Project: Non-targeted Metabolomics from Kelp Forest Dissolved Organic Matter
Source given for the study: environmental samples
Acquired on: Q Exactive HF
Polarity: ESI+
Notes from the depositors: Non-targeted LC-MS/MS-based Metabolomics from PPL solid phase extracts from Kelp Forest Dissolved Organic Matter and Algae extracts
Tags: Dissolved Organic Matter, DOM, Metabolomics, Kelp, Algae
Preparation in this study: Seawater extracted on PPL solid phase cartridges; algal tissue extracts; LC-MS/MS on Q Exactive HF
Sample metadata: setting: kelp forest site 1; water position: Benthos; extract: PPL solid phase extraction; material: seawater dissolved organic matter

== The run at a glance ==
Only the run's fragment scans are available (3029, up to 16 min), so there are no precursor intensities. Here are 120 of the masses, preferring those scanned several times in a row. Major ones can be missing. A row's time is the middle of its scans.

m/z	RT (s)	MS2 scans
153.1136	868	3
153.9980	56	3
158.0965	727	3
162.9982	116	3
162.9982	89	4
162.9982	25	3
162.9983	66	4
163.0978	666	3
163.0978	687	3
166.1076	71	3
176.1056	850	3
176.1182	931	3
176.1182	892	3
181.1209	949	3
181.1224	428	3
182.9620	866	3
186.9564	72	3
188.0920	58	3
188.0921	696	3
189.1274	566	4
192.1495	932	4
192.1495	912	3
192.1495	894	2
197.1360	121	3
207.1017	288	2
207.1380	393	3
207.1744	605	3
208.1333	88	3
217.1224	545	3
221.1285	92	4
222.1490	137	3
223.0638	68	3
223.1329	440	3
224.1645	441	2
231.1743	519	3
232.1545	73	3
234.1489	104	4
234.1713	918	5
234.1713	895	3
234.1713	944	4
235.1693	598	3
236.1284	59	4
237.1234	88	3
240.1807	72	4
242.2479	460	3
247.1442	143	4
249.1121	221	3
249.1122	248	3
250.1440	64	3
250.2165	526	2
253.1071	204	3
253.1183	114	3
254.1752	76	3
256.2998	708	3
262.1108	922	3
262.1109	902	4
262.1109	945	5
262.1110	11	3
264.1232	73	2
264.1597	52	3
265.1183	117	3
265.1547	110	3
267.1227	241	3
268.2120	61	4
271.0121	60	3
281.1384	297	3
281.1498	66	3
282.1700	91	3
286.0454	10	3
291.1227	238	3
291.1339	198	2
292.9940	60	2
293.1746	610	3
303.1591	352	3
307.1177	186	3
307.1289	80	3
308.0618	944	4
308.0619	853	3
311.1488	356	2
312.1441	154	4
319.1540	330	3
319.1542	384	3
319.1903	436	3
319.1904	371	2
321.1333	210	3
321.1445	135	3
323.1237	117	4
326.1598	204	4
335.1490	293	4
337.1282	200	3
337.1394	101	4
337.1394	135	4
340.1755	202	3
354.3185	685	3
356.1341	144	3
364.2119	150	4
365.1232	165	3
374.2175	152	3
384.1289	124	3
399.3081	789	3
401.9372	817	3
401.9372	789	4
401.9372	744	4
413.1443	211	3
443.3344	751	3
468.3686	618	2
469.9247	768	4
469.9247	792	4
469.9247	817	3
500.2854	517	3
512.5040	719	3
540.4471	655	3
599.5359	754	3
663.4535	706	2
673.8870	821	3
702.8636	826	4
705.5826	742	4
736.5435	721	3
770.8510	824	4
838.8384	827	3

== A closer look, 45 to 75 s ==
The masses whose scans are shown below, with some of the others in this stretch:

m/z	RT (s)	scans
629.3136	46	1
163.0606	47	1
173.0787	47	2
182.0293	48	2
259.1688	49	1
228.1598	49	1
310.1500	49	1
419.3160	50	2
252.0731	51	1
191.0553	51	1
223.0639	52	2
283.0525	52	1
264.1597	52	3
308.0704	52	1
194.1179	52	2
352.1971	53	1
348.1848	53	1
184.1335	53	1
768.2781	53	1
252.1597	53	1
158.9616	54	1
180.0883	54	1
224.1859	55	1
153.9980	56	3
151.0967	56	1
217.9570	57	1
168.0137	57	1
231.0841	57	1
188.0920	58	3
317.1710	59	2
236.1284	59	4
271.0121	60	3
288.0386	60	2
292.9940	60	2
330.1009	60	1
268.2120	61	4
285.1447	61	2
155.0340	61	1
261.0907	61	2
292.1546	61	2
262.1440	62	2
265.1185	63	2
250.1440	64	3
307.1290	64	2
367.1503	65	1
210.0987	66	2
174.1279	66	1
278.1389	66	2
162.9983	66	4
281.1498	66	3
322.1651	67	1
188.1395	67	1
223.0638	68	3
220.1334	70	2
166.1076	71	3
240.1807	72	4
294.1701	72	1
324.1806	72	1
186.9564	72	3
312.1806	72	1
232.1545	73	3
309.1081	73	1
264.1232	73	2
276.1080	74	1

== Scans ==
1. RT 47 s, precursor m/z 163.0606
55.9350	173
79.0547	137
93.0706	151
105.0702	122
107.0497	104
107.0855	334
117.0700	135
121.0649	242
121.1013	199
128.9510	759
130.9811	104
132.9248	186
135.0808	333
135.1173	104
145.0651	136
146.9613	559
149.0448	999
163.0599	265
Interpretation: Small ions: 149.0448 C5H9O5+.

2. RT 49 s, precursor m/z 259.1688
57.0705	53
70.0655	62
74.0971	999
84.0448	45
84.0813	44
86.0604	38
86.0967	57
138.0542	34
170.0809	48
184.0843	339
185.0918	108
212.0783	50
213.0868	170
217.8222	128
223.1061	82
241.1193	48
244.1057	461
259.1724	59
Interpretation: Small ions: 86.0967 C5H12N+, 74.0971 C4H12N+, 70.0655 C4H8N+.

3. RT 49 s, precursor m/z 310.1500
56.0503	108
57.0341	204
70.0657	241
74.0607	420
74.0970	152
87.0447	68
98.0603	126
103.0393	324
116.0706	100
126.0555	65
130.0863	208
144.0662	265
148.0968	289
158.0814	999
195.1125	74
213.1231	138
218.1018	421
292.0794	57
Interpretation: C12H24NO8+; most likely C12H23NO8 as [M+H]+. No structure assigned.
Peaks: 56.0503 C3H6N+; 57.0341 C3H5O+; 70.0657 C4H8N+; 74.0607 C3H8NO+; 74.0970 C4H12N+; 87.0447 C4H7O2+; 98.0603 C5H8NO+; 103.0393 C4H7O3+; 116.0706 C5H10NO2+; 126.0555 C6H8NO2+; 130.0863 C6H12NO2+; 144.0662 C6H10NO3+; 148.0968 C6H14NO3+; 158.0814 C7H12NO3+

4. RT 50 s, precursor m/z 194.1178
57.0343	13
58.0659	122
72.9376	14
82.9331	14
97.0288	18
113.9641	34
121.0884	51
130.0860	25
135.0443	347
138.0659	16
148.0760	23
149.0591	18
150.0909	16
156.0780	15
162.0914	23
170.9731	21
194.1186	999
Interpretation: [M]+ of C11H16NO2; best candidate, uncertain: (4-carboxyphenyl)methyl-trimethylazanium, C[N+](C)(C)Cc1ccc(C(=O)O)cc1.
Chance of each structure for C11H16NO2 [M]+: 53% (4-carboxyphenyl)methyl-trimethylazanium, C[N+](C)(C)Cc1ccc(C(=O)O)cc1; 6% (3-carboxyphenyl)methyl-trimethylazanium, C[N+](C)(C)Cc1cccc(C(=O)O)c1; 41% not listed
Peaks: 58.0659 C3H8N+; 97.0288 C5H5O2+ loss of C6H11N; 121.0884 C8H11N+•; 130.0860 C6H12NO2+ loss of C5H4; 135.0443 C8H7O2+ loss of C3H9N; 148.0760 C9H10NO+ loss of C2H6O; 149.0591 C9H9O2+ loss of C2H7N; 150.0909 C9H12NO+ loss of C2H4O; 162.0914 C10H12NO+ loss of CH4O; 194.1186 C11H16NO2+ precursor

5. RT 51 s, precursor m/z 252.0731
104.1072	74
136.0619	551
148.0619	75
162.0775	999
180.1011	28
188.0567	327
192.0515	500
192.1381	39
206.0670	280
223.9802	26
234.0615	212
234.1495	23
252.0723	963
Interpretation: [M+H]+ of C9H9N5O4, probably 2-(9H-purin-6-ylamino)butanedioic acid, O=C(O)CC(Nc1ncnc2[nH]cnc12)C(=O)O. Class: Carboxylic acids and derivatives.
Chance of each structure for C9H9N5O4 [M+H]+: 70% 2-(9H-purin-6-ylamino)butanedioic acid, O=C(O)CC(Nc1ncnc2[nH]cnc12)C(=O)O; 30% not listed
Peaks: 136.0619 C5H6N5+ protonated adenine; 148.0619 C6H6N5+; 162.0775 C7H8N5+ loss of C2H2O4; 188.0567 C8H6N5O+ loss of CH2O2 + H2O; 192.0515 C7H6N5O2+ loss of C2H4O2; 206.0670 C8H8N5O2+ loss of CH2O2; 252.0723 C9H10N5O4+ precursor

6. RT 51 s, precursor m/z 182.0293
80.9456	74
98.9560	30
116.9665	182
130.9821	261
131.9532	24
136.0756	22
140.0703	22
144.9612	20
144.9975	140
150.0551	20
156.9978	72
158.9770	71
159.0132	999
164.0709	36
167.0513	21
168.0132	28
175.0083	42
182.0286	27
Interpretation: Likely inorganic or metal-containing ion. A better scan would help confirm this.

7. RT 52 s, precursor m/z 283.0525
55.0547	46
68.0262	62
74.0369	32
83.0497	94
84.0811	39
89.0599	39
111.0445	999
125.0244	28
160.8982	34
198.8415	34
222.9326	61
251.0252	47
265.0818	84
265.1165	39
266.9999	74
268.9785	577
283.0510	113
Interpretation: Small ions: 83.0497 C5H7O+.

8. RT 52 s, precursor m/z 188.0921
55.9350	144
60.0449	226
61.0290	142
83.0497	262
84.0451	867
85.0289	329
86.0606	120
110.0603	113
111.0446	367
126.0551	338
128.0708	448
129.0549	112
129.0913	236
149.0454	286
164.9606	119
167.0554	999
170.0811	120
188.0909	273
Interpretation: Ion formula C8H14NO4+; adduct and structure open. Class: Organooxygen compounds.
Peaks: 60.0449 C2H6NO+; 61.0290 C2H5O2+; 83.0497 C5H7O+; 84.0451 C4H6NO+; 85.0289 C4H5O2+; 86.0606 C4H8NO+; 110.0603 C6H8NO+ loss of C2H6O3; 111.0446 C6H7O2+ loss of C2H7NO2; 126.0551 C6H8NO2+ loss of C2H6O2; 128.0708 C6H10NO2+ loss of C2H4O2; 129.0549 C6H9O3+ loss of C2H5NO; 129.0913 C7H13O2+ loss of CHNO2; 170.0811 C8H12NO3+ loss of H2O; 188.0909 C8H14NO4+ precursor

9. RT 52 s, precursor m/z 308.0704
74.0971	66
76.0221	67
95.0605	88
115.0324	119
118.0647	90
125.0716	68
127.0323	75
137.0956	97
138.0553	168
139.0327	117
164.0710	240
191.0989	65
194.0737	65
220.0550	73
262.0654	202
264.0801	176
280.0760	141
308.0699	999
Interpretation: Ion formula probably C13H14N3O4S+.
Peaks: 76.0221 C2H6NS+; 95.0605 C5H7N2+; 115.0324 C4H7N2S+; 118.0647 C8H8N+; 125.0716 C6H9N2O+; 127.0323 C5H7N2S+; 138.0553 C7H8NO2+; 139.0327 C6H7N2S+; 164.0710 C9H10NO2+; 220.0550 C10H10N3OS+ loss of C3H4O3; 262.0654 C12H12N3O2S+ loss of CH2O2; 264.0801 C12H14N3O2S+ loss of CO2; 280.0760 C12H14N3O3S+ loss of CO; 308.0699 C13H14N3O4S+ precursor

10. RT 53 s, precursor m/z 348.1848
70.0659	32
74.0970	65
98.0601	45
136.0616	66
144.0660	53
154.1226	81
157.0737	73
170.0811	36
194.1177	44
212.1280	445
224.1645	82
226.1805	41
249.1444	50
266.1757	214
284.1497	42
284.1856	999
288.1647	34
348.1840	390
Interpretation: Small ions: 154.1226 C9H16NO+, 144.0660 C6H10NO3+, 74.0970 C4H12N+.

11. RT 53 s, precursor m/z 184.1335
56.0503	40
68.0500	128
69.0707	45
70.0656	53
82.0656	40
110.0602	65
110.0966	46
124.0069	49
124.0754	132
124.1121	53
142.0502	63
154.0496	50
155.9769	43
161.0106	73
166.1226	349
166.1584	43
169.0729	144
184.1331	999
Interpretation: C10H18NO2+; most likely C10H17NO2 as [M+H]+. No structure assigned.
Peaks: 56.0503 C3H6N+; 68.0500 C4H6N+; 69.0707 C5H9+; 70.0656 C4H8N+; 82.0656 C5H8N+; 110.0602 C6H8NO+ loss of C4H10O; 110.0966 C7H12N+ loss of C3H6O2; 124.0754 C7H10NO+ loss of C3H8O; 124.1121 C8H14N+ loss of C2H4O2; 166.1226 C10H16NO+ loss of H2O; 184.1331 C10H18NO2+ precursor

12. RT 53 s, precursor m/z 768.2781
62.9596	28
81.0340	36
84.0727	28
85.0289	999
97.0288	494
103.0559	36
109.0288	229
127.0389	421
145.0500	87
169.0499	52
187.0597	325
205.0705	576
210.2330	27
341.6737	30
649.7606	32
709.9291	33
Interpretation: C28H50NO23+; most likely C28H46O23 as [M+NH4]+. No structure assigned. Class: Organooxygen compounds.
Peaks: 85.0289 C4H5O2+; 97.0288 C5H5O2+; 109.0288 C6H5O2+; 127.0389 C6H7O3+; 145.0500 C6H9O4+; 169.0499 C8H9O4+; 187.0597 C8H11O5+; 205.0705 C8H13O6+

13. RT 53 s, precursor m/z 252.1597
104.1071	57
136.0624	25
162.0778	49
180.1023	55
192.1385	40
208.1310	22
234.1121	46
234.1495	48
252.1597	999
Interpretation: Ion formula probably C14H22NO3+. Another ion of the same compound would help confirm this.
Peaks: 104.1071 C5H14NO+; 180.1023 C10H14NO2+ loss of C4H8O; 192.1385 C12H18NO+ loss of C2H4O2; 234.1495 C14H20NO2+ loss of H2O; 252.1597 C14H22NO3+ precursor

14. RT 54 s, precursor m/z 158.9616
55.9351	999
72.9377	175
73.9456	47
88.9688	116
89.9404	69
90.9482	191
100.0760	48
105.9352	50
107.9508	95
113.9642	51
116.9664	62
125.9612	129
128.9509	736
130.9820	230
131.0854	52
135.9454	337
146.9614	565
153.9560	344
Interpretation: Likely salt cluster ion.

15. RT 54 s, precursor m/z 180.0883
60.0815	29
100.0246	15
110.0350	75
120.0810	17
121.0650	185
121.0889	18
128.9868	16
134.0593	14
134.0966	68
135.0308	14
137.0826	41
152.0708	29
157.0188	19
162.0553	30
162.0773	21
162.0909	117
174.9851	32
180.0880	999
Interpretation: C7H10N5O+; most likely C7H9N5O as [M+H]+. No structure assigned.

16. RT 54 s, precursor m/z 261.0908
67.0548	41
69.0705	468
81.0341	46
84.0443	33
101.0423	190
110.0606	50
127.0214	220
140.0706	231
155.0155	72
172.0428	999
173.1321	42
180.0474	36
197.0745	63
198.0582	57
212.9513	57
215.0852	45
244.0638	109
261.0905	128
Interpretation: C10H17N2O4S+; most likely C10H16N2O4S as [M+H]+. No structure assigned. Class: Carboxylic acids and derivatives.
Peaks: 67.0548 C5H7+; 69.0705 C5H9+; 81.0341 C5H5O+; 101.0423 C5H9S+; 110.0606 C6H8NO+; 127.0214 C6H7OS+; 140.0706 C7H10NO2+; 155.0155 C7H7O2S+; 172.0428 C7H10NO2S+ loss of C3H7NO2; 197.0745 C9H13N2OS+ loss of CH2O2 + H2O; 198.0582 C9H12NO2S+ loss of CH5NO2; 215.0852 C9H15N2O2S+ loss of CH2O2; 244.0638 C10H14NO4S+ loss of NH3; 261.0905 C10H17N2O4S+ precursor

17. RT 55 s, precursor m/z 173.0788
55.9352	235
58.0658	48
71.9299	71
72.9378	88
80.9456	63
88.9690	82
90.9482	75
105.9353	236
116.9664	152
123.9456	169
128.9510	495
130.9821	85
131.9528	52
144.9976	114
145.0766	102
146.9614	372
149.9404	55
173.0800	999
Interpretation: Ion formula probably C6H14NaO4+. Another ion of the same compound would help confirm this. Much of the strong signal is not assigned to this ion.

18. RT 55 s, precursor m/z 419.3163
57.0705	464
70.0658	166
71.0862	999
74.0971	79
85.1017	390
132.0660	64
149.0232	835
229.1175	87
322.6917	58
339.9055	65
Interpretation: Small ions: 132.0660 C5H10NO3+, 85.1017 C6H13+, 74.0971 C4H12N+, 71.0862 C5H11+.

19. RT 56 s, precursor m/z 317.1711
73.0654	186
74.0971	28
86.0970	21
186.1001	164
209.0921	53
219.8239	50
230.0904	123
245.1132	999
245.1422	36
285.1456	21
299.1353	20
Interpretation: C14H25N2O6+; most likely C14H24N2O6 as [M+H]+. No structure assigned. Class: Carboxylic acids and derivatives.
Peaks: 73.0654 C4H9O+; 230.0904 C9H14N2O5+•; 245.1132 C10H17N2O5+ loss of C4H8O

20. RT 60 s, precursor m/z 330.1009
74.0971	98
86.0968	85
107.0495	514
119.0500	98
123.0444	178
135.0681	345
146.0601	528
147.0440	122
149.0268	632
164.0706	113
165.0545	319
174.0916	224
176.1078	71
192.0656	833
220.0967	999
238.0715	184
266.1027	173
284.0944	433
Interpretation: C14H20NO6S+; most likely C14H19NO6S as [M+H]+. No structure assigned. Class: Carboxylic acids and derivatives.
Chance of each structure for C14H19NO6S [M+H]+: 22% C[S+]([O-])CCC(NC(Cc1ccc(O)cc1)C(=O)O)C(=O)O (in silico); 78% not listed
Peaks: 74.0971 C4H12N+; 86.0968 C5H12N+; 107.0495 C7H7O+; 119.0500 C8H7O+; 123.0444 C7H7O2+; 135.0681 C8H9NO+•; 146.0601 C9H8NO+; 147.0440 C9H7O2+; 149.0268 C5H9O3S+; 164.0706 C9H10NO2+; 165.0545 C9H9O3+; 174.0916 C11H12NO+; 176.1078 C11H14NO+; 192.0656 C10H10NO3+; 220.0967 C12H14NO3+; 238.0715 C11H12NO5+ loss of C3H8OS; 266.1027 C13H16NO5+ loss of CH4OS

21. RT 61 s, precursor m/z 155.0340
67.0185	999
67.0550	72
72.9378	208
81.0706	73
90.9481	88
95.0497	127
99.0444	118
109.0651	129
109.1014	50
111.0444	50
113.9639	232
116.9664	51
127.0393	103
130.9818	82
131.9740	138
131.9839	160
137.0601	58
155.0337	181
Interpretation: Ion formula C7H7O4+; adduct and structure open.
Peaks: 67.0185 C4H3O+ loss of C3H4O3; 67.0550 C5H7+ loss of C2O4; 99.0444 C5H7O2+ loss of C2O2; 111.0444 C6H7O2+ loss of CO2; 127.0393 C6H7O3+ loss of CO; 155.0337 C7H7O4+ precursor

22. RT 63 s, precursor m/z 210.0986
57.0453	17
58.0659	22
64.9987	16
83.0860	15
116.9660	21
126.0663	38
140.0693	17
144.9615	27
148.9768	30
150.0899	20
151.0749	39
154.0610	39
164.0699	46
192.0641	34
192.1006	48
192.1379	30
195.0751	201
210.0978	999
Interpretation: C8H12N5O2+; most likely C8H11N5O2 as [M+H]+. No structure assigned.
Chance of each structure for C8H11N5O2 [M+H]+: 8% 8-hydroxy-6-imino-1,3,9-trimethylpurin-2-one, Cn1c(=N)c2nc(O)n(C)c2n(C)c1=O; 6% 2-amino-6-methoxy-7,9-dimethylpurin-8-one, COc1nc(N)nc2c1n(C)c(=O)n2C; 4% 8-Aminocaffeine, Cn1c(=O)c2c(nc(N)n2C)n(C)c1=O; 3% Cn1c(=O)c2c(nc(O)n2C)n(C)c1=N (in silico); 79% not listed
Peaks: 57.0453 C2H5N2+; 58.0659 C3H8N+; 126.0663 C5H8N3O+ loss of C3H4N2O; 151.0749 C7H9N3O+•; 154.0610 C6H8N3O2+ loss of C2H4N2; 164.0699 C7H8N4O+•; 192.0641 C8H8N4O2+•; 195.0751 C7H9N5O2+•; 210.0978 C8H12N5O2+ precursor

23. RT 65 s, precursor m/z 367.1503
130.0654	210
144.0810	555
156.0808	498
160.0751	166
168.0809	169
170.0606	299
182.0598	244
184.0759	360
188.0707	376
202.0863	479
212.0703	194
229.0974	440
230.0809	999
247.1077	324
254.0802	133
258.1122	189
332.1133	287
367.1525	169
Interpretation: Precursor loses H2O + NH3 to 332.1133. Small ions: 156.0808 C11H10N+, 144.0810 C10H10N+, 130.0654 C9H8N+.

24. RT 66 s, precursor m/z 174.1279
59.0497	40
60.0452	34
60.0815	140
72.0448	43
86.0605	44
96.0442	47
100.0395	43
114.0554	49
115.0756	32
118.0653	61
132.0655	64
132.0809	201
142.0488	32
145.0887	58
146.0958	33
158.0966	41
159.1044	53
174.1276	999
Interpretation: C12H16N+; most likely C12H15N as [M+H]+. No structure assigned.
Chance of each structure for C12H15N [M+H]+: 43% 2,2,4-Trimethyl-1,2-dihydroquinoline, CC1=CC(C)(C)Nc2ccccc21; 57% not listed
Peaks: 60.0815 C3H10N+; 118.0653 C8H8N+ loss of C4H8; 132.0809 C9H10N+ loss of C3H6; 145.0887 C10H11N+•; 146.0958 C10H12N+ loss of C2H4; 158.0966 C11H12N+ loss of CH4; 159.1044 C11H13N+•; 174.1276 C12H16N+ precursor

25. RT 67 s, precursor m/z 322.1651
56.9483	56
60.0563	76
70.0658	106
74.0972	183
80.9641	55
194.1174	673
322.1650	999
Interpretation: Ion formula probably C17H24NO5+.
Peaks: 70.0658 C4H8N+; 74.0972 C4H12N+; 194.1174 C11H16NO2+; 322.1650 C17H24NO5+ precursor

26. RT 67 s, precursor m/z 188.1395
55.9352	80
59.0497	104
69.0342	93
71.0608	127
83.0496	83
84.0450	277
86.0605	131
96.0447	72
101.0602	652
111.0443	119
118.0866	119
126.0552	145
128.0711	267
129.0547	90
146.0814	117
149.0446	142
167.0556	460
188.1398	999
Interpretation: Small ions: 128.0711 C6H10NO2+, 118.0866 C5H12NO2+, 101.0602 C5H9O2+, 86.0605 C4H8NO+, 84.0450 C4H6NO+, 83.0496 C5H7O+, 71.0608 C3H7N2+, 59.0497 C3H7O+.

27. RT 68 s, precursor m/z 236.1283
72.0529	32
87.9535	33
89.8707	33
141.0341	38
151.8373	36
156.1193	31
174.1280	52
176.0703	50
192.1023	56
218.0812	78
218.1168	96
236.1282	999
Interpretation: Ion formula C13H18NO3+; adduct and structure open. A better scan would help confirm this.

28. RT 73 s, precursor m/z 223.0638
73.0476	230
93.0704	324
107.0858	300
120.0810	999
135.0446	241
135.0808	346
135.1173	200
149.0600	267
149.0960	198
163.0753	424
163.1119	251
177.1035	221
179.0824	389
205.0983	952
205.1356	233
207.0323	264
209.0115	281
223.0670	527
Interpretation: Small ions: 135.0808 C9H11O+, 120.0810 C8H10N+, 107.0858 C8H11+, 93.0704 C7H9+.

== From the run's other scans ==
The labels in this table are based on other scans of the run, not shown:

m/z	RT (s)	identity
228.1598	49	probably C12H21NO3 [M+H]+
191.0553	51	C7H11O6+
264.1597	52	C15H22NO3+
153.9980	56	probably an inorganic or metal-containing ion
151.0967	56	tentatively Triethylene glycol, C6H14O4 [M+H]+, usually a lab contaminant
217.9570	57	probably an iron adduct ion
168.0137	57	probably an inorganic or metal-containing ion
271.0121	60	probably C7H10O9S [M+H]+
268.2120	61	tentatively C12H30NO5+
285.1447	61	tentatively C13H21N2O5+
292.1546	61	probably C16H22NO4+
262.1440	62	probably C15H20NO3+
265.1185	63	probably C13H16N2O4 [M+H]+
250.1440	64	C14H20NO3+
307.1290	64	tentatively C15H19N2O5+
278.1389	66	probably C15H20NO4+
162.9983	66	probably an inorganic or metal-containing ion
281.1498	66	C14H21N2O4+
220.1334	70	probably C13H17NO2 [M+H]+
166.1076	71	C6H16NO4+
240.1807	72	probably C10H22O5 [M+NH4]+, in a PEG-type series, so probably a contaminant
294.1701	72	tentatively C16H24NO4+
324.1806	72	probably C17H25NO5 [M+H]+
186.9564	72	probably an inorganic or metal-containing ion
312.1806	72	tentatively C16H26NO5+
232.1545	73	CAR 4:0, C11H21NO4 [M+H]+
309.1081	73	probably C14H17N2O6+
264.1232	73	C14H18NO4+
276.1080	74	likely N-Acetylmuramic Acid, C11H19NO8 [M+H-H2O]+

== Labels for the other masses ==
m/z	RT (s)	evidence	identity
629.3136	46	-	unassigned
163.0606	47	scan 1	unassigned
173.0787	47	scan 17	tentatively C6H14NaO4+ (the spectrum may be mixed)
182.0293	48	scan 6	probably an inorganic or metal-containing ion
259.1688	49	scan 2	unassigned
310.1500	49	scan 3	probably C12H23NO8 [M+H]+
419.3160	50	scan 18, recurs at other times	unassigned (perhaps background, or a peak's tail)
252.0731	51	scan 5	likely 2-(9H-purin-6-ylamino)butanedioic acid, C9H9N5O4 [M+H]+
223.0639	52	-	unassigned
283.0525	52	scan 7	unassigned
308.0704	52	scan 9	tentatively C13H14N3O4S+
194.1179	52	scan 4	tentatively (4-carboxyphenyl)methyl-trimethylazanium, C11H16NO2 [M]+, usually a lab contaminant
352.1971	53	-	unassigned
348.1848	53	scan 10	unassigned
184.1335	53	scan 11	probably C10H17NO2 [M+H]+
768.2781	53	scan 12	probably C28H46O23 [M+NH4]+
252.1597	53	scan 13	tentatively C14H22NO3+
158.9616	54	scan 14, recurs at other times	probably a salt cluster ion (perhaps background, or a peak's tail)
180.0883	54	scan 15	probably C7H9N5O [M+H]+
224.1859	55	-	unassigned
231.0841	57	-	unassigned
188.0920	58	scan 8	C8H14NO4+
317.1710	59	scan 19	probably C14H24N2O6 [M+H]+
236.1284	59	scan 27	probably C13H18NO3+
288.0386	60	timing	probably [M+NH4]+ of the molecule that gives 271.0121 (C7H10O9S)
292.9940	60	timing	probably [M+Na]+ of the molecule that gives 271.0121 (C7H10O9S)
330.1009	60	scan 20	probably C14H19NO6S [M+H]+
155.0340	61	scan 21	C7H7O4+
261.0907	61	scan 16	probably C10H16N2O4S [M+H]+
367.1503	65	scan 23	unassigned
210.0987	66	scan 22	probably C8H11N5O2 [M+H]+
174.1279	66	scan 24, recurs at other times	probably C12H15N [M+H]+ (perhaps background, or a peak's tail)
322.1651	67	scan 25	tentatively C17H24NO5+
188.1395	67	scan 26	unassigned
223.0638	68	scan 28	unassigned

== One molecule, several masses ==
- At 60 s, 3 masses probably come from one molecule, C7H10O9S: 271.0121 [M+H]+, 292.9940 [M+Na]+ and 288.0386 [M+NH4]+.